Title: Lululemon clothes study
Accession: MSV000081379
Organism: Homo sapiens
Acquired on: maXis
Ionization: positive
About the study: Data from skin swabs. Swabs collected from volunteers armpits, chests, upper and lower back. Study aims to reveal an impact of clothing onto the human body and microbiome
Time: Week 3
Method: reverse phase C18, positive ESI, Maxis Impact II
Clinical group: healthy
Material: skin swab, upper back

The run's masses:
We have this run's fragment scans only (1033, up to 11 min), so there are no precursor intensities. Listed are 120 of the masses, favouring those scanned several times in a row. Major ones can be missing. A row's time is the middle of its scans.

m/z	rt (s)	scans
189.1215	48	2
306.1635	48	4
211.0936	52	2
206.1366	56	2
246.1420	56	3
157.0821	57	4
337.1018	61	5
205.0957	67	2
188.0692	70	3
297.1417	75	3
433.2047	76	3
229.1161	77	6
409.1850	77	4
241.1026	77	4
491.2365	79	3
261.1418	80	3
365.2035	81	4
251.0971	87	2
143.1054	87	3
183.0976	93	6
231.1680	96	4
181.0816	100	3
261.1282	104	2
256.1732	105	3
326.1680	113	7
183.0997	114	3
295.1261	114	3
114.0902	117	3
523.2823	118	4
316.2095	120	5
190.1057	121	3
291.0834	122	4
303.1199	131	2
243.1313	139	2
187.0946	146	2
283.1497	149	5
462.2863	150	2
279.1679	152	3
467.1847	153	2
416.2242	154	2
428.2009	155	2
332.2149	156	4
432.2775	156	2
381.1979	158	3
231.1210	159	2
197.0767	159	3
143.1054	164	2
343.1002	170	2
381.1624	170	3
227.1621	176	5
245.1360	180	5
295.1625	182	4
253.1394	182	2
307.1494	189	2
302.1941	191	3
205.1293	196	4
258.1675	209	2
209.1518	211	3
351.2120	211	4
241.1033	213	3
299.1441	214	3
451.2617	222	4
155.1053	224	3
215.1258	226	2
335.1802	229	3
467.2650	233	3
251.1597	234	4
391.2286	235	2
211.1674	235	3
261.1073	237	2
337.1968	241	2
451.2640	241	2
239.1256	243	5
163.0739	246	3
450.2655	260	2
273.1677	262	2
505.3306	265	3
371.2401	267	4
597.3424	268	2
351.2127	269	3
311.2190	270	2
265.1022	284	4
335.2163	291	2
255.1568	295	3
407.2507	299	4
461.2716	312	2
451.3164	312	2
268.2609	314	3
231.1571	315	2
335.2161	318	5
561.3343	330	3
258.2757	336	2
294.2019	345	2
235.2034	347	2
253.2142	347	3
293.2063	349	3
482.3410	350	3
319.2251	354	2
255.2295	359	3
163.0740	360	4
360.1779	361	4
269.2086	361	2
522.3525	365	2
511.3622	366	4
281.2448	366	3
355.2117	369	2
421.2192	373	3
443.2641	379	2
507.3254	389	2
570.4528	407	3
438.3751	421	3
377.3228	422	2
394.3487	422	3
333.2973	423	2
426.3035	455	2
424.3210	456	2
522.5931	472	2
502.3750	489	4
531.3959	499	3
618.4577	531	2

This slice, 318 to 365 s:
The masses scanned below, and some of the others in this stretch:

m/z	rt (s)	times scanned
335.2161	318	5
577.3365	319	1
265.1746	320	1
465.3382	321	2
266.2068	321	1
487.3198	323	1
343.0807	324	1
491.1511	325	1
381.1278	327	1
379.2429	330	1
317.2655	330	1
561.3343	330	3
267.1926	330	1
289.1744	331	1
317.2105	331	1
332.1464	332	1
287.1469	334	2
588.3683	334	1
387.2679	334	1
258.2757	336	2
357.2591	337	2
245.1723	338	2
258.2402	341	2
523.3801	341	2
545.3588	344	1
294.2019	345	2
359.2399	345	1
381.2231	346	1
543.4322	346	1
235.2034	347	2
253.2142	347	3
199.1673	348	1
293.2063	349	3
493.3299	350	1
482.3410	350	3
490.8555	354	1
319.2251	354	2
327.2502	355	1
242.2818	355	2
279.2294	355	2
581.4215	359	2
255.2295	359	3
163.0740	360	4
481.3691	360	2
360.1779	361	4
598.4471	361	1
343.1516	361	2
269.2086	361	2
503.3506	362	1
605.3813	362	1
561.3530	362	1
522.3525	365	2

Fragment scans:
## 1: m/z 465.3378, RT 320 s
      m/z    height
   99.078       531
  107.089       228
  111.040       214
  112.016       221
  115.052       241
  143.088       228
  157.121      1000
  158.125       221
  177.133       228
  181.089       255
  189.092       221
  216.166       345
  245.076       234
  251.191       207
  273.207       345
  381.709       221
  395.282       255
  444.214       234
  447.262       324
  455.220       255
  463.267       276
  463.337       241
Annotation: Best ion formula, uncertain: C24H49O8+. A better scan would help confirm this. Much of the strong signal is not assigned to this ion.

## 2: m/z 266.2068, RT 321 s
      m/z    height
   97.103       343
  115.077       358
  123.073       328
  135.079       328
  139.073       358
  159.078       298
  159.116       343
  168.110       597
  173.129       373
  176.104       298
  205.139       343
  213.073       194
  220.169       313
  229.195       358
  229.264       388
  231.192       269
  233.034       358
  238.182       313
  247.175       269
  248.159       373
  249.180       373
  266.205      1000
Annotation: Neutral losses: NH3 to 249.180.

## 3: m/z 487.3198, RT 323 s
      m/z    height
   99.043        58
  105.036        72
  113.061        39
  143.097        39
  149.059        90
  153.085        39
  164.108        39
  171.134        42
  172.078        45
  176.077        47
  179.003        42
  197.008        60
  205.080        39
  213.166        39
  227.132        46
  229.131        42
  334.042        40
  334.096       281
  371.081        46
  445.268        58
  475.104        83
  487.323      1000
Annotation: Best ion formula, uncertain: C24H48NaO8+. This ion alone may not settle the call.

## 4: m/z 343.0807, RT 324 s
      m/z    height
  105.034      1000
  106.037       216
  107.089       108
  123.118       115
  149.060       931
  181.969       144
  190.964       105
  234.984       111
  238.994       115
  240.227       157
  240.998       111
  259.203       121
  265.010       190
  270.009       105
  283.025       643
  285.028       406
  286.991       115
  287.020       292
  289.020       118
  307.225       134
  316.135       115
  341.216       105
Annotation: Best ion formula, uncertain: C18H15O7+. (p = 0.60).
Annotated peaks: 149.060 = C9H9O2+; 105.034 = C7H5O+

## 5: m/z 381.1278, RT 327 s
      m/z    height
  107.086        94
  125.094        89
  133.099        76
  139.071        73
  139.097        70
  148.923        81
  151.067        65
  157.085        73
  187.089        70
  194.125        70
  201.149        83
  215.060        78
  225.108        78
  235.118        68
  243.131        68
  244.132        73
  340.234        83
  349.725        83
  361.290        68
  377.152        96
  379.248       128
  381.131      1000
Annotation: Best ion formula, uncertain: C20H22NaO6+. This ion alone may not settle the call.

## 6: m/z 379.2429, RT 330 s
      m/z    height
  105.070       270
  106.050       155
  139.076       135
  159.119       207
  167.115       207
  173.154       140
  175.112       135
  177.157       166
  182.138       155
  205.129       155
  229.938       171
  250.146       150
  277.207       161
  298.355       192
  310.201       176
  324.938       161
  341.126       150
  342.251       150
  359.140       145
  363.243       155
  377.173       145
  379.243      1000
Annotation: Best ion formula, uncertain: C20H36NaO5+. This ion alone may not settle the call. Much of the strong signal is not assigned to this ion.

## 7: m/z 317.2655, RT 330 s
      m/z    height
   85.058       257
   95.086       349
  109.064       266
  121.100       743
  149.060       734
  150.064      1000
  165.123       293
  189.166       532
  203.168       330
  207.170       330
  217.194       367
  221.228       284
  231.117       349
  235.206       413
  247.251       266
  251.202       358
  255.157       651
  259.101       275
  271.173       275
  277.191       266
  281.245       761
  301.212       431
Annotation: Best ion formula, uncertain: C18H37O4+. A better scan would help confirm this. Much of the strong signal is not assigned to this ion.

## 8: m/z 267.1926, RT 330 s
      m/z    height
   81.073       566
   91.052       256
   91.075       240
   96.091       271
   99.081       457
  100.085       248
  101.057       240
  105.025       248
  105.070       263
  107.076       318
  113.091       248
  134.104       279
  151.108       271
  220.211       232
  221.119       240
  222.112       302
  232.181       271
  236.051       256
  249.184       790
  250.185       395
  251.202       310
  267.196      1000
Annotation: Neutral losses: H2O to 249.184. Low-mass fragments fit 91.075 C4H11O2+.

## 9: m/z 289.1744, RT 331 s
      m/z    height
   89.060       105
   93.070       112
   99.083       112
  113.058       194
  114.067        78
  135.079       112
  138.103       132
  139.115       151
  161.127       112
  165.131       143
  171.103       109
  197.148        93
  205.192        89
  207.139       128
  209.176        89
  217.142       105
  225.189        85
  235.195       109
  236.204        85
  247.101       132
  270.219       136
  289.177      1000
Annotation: Low-mass fragments fit 89.060 C4H9O2+.

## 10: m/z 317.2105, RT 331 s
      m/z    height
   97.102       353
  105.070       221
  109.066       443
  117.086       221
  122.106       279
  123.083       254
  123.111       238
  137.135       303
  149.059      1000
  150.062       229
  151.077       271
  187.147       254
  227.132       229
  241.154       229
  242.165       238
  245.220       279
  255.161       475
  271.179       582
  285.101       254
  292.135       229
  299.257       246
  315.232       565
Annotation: Best ion formula, uncertain: C20H29O3+. Much of the strong signal is not assigned to this ion.

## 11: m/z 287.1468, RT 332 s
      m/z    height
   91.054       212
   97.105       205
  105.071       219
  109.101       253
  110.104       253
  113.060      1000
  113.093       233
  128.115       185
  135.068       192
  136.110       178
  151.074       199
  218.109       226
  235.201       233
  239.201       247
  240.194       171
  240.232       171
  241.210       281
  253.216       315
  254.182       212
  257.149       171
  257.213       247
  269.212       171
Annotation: Best ion formula, uncertain: C14H23O6+. A better scan would help confirm this. Much of the strong signal is not assigned to this ion.

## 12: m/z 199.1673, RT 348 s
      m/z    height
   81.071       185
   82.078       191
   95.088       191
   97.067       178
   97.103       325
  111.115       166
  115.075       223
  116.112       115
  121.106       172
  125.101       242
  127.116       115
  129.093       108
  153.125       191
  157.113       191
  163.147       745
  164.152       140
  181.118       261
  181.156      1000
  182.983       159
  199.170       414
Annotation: Ion formula C12H23O2+; adduct and structure open.

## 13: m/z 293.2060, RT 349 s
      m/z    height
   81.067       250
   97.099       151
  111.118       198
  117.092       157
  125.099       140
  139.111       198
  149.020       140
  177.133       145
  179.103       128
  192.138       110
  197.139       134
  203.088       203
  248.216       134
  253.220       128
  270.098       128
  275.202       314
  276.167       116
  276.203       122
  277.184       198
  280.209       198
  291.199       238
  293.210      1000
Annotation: Best ion formula, uncertain: C16H30NaO3+. This ion alone may not settle the call.

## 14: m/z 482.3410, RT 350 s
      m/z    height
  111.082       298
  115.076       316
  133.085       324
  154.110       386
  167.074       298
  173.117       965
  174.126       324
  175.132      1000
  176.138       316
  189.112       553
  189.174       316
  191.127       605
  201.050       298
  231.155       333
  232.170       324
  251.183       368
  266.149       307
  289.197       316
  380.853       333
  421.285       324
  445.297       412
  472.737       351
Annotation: Unknown.

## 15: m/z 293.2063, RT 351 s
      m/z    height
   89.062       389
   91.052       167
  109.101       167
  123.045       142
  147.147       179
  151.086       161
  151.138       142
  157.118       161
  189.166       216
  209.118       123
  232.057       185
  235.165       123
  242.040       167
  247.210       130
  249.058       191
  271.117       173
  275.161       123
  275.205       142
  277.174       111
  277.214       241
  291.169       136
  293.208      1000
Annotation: Best ion formula, uncertain: C16H30NaO3+. This ion alone may not settle the call. Much of the strong signal is not assigned to this ion.

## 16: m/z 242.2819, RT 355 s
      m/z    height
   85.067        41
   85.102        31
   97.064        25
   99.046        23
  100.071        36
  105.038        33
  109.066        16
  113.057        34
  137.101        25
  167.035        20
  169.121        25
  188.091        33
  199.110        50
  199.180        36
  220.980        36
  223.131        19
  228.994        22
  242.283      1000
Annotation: Best ion formula, uncertain: C16H36N+. A better scan would help confirm this.

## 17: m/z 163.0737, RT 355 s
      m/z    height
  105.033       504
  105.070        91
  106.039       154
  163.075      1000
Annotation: Best ion formula, uncertain: C10H11O2+. (p = 0.60).
Ranked candidates for C10H10O2 [M+H]+: Benzoylacetone, CC(=O)CC(=O)c1ccccc1 0.38; Allyl benzoate, C=CCOC(=O)c1ccccc1 0.04; not listed 0.58
Annotated peaks: 163.075 = precursor; 105.070 = C8H9+ loss of C2H2O2; 105.033 = C7H5O+ loss of C3H6O

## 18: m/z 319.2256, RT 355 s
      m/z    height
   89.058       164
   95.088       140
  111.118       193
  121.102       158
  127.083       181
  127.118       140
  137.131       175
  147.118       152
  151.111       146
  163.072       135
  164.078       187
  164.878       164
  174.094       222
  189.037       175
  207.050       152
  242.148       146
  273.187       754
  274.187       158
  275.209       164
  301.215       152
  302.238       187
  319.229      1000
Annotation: Best ion formula, uncertain: C20H31O3+.

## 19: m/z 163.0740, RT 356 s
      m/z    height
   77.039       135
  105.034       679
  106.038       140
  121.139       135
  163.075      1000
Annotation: Best ion formula, uncertain: C10H11O2+. (p = 0.64).
Ranked candidates for C10H10O2 [M+H]+: Benzoylacetone, CC(=O)CC(=O)c1ccccc1 0.41; Allyl benzoate, C=CCOC(=O)c1ccccc1 0.03; not listed 0.56
Annotated peaks: 163.075 = precursor; 105.034 = C7H5O+ loss of C3H6O; 77.039 = C6H5+ loss of C4H6O2

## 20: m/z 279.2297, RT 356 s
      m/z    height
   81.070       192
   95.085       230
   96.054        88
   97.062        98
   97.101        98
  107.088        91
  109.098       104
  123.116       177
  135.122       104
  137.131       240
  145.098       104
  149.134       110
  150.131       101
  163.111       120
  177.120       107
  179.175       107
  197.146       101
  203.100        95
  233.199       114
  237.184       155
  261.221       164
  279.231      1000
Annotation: Best ion formula, uncertain: C18H31O2+.

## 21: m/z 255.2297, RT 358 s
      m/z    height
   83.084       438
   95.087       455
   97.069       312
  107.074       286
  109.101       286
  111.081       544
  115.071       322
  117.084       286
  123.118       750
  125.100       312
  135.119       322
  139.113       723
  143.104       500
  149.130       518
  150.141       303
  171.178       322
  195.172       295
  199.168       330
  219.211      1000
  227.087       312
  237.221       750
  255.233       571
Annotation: Best ion formula, uncertain: C16H31O2+.

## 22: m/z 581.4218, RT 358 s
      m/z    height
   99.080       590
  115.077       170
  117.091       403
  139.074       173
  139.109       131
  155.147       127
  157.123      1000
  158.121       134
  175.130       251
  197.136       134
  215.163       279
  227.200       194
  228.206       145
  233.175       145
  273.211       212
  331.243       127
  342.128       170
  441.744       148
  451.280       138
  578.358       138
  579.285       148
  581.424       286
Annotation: Ion formula C30H61O10+; adduct and structure open. A better scan would help confirm this.

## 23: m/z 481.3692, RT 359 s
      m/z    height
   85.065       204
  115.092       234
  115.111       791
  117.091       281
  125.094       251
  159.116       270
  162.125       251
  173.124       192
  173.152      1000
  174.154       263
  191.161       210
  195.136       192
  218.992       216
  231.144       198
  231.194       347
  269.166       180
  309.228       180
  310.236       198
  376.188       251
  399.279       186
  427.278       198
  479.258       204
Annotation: Best ion formula, uncertain: C25H53O8+. A better scan would help confirm this.

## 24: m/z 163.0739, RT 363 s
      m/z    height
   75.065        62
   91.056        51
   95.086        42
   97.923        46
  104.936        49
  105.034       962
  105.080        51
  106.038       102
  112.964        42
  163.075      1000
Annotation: Ion C10H11O2+, likely [M+H]+ of C10H10O2; structure open. A better scan would help confirm this. (p = 0.75).
Ranked candidates for C10H10O2 [M+H]+: Benzoylacetone, CC(=O)CC(=O)c1ccccc1 0.23; Allyl benzoate, C=CCOC(=O)c1ccccc1 0.18; 1-(7-methoxycyclohepta-1,3,4,6-tetraen-1-yl)ethanone, COC1=CC=C=CC=C1C(C)=O 0.14; not listed 0.45
Annotated peaks: 163.075 = precursor; 105.034 = C7H5O+ loss of C3H6O; 91.056 = C7H7+ loss of C3H4O2

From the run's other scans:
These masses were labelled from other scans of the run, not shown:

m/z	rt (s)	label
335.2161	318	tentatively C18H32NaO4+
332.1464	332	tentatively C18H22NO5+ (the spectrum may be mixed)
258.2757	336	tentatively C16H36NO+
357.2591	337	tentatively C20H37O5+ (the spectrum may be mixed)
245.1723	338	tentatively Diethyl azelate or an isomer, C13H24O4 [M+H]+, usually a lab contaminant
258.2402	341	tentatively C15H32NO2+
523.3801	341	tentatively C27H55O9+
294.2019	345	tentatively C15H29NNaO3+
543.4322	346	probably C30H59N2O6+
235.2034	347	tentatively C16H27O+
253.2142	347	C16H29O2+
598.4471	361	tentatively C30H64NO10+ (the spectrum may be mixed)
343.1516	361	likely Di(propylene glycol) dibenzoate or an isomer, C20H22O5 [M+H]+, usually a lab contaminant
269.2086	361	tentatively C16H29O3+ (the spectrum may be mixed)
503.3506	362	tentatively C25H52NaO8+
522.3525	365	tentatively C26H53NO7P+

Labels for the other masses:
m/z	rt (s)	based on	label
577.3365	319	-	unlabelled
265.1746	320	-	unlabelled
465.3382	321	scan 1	tentatively C24H49O8+ (the spectrum may be mixed)
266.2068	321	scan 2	unlabelled
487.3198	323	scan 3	tentatively C24H48NaO8+
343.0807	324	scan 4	tentatively C18H15O7+
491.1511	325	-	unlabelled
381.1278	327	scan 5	tentatively C20H22NaO6+
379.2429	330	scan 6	tentatively C20H36NaO5+ (the spectrum may be mixed)
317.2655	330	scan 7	tentatively C18H37O4+ (the spectrum may be mixed)
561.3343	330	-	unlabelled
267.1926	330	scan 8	unlabelled
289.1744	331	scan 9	unlabelled
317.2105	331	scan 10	tentatively C20H29O3+ (the spectrum may be mixed)
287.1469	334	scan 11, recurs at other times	tentatively C14H23O6+ (the spectrum may be mixed) (perhaps background, or a peak's tail)
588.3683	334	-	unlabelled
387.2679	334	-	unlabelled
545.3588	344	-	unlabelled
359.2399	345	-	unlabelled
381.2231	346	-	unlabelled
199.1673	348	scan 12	probably C12H23O2+
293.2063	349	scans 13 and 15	tentatively C16H30NaO3+
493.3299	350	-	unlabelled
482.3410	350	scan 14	unlabelled
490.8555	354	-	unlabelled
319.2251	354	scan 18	tentatively C20H31O3+
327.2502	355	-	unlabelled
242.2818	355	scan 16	tentatively C16H36N+
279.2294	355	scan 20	tentatively C18H31O2+
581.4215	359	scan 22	probably C30H61O10+
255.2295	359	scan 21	tentatively C16H31O2+
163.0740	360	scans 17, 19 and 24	probably C10H10O2 [M+H]+
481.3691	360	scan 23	tentatively C25H53O8+
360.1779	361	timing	probably [M+NH4]+ of the molecule that gives 343.1516 (likely Di(propylene glycol) dibenzoate or an isomer), usually a lab contaminant
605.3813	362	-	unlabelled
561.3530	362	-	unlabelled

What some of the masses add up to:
- At 361 s, 2 masses probably come from one molecule, likely Di(propylene glycol) dibenzoate or an isomer (C20H22O5), usually a lab contaminant: 343.1516 [M+H]+ and 360.1779 [M+NH4]+.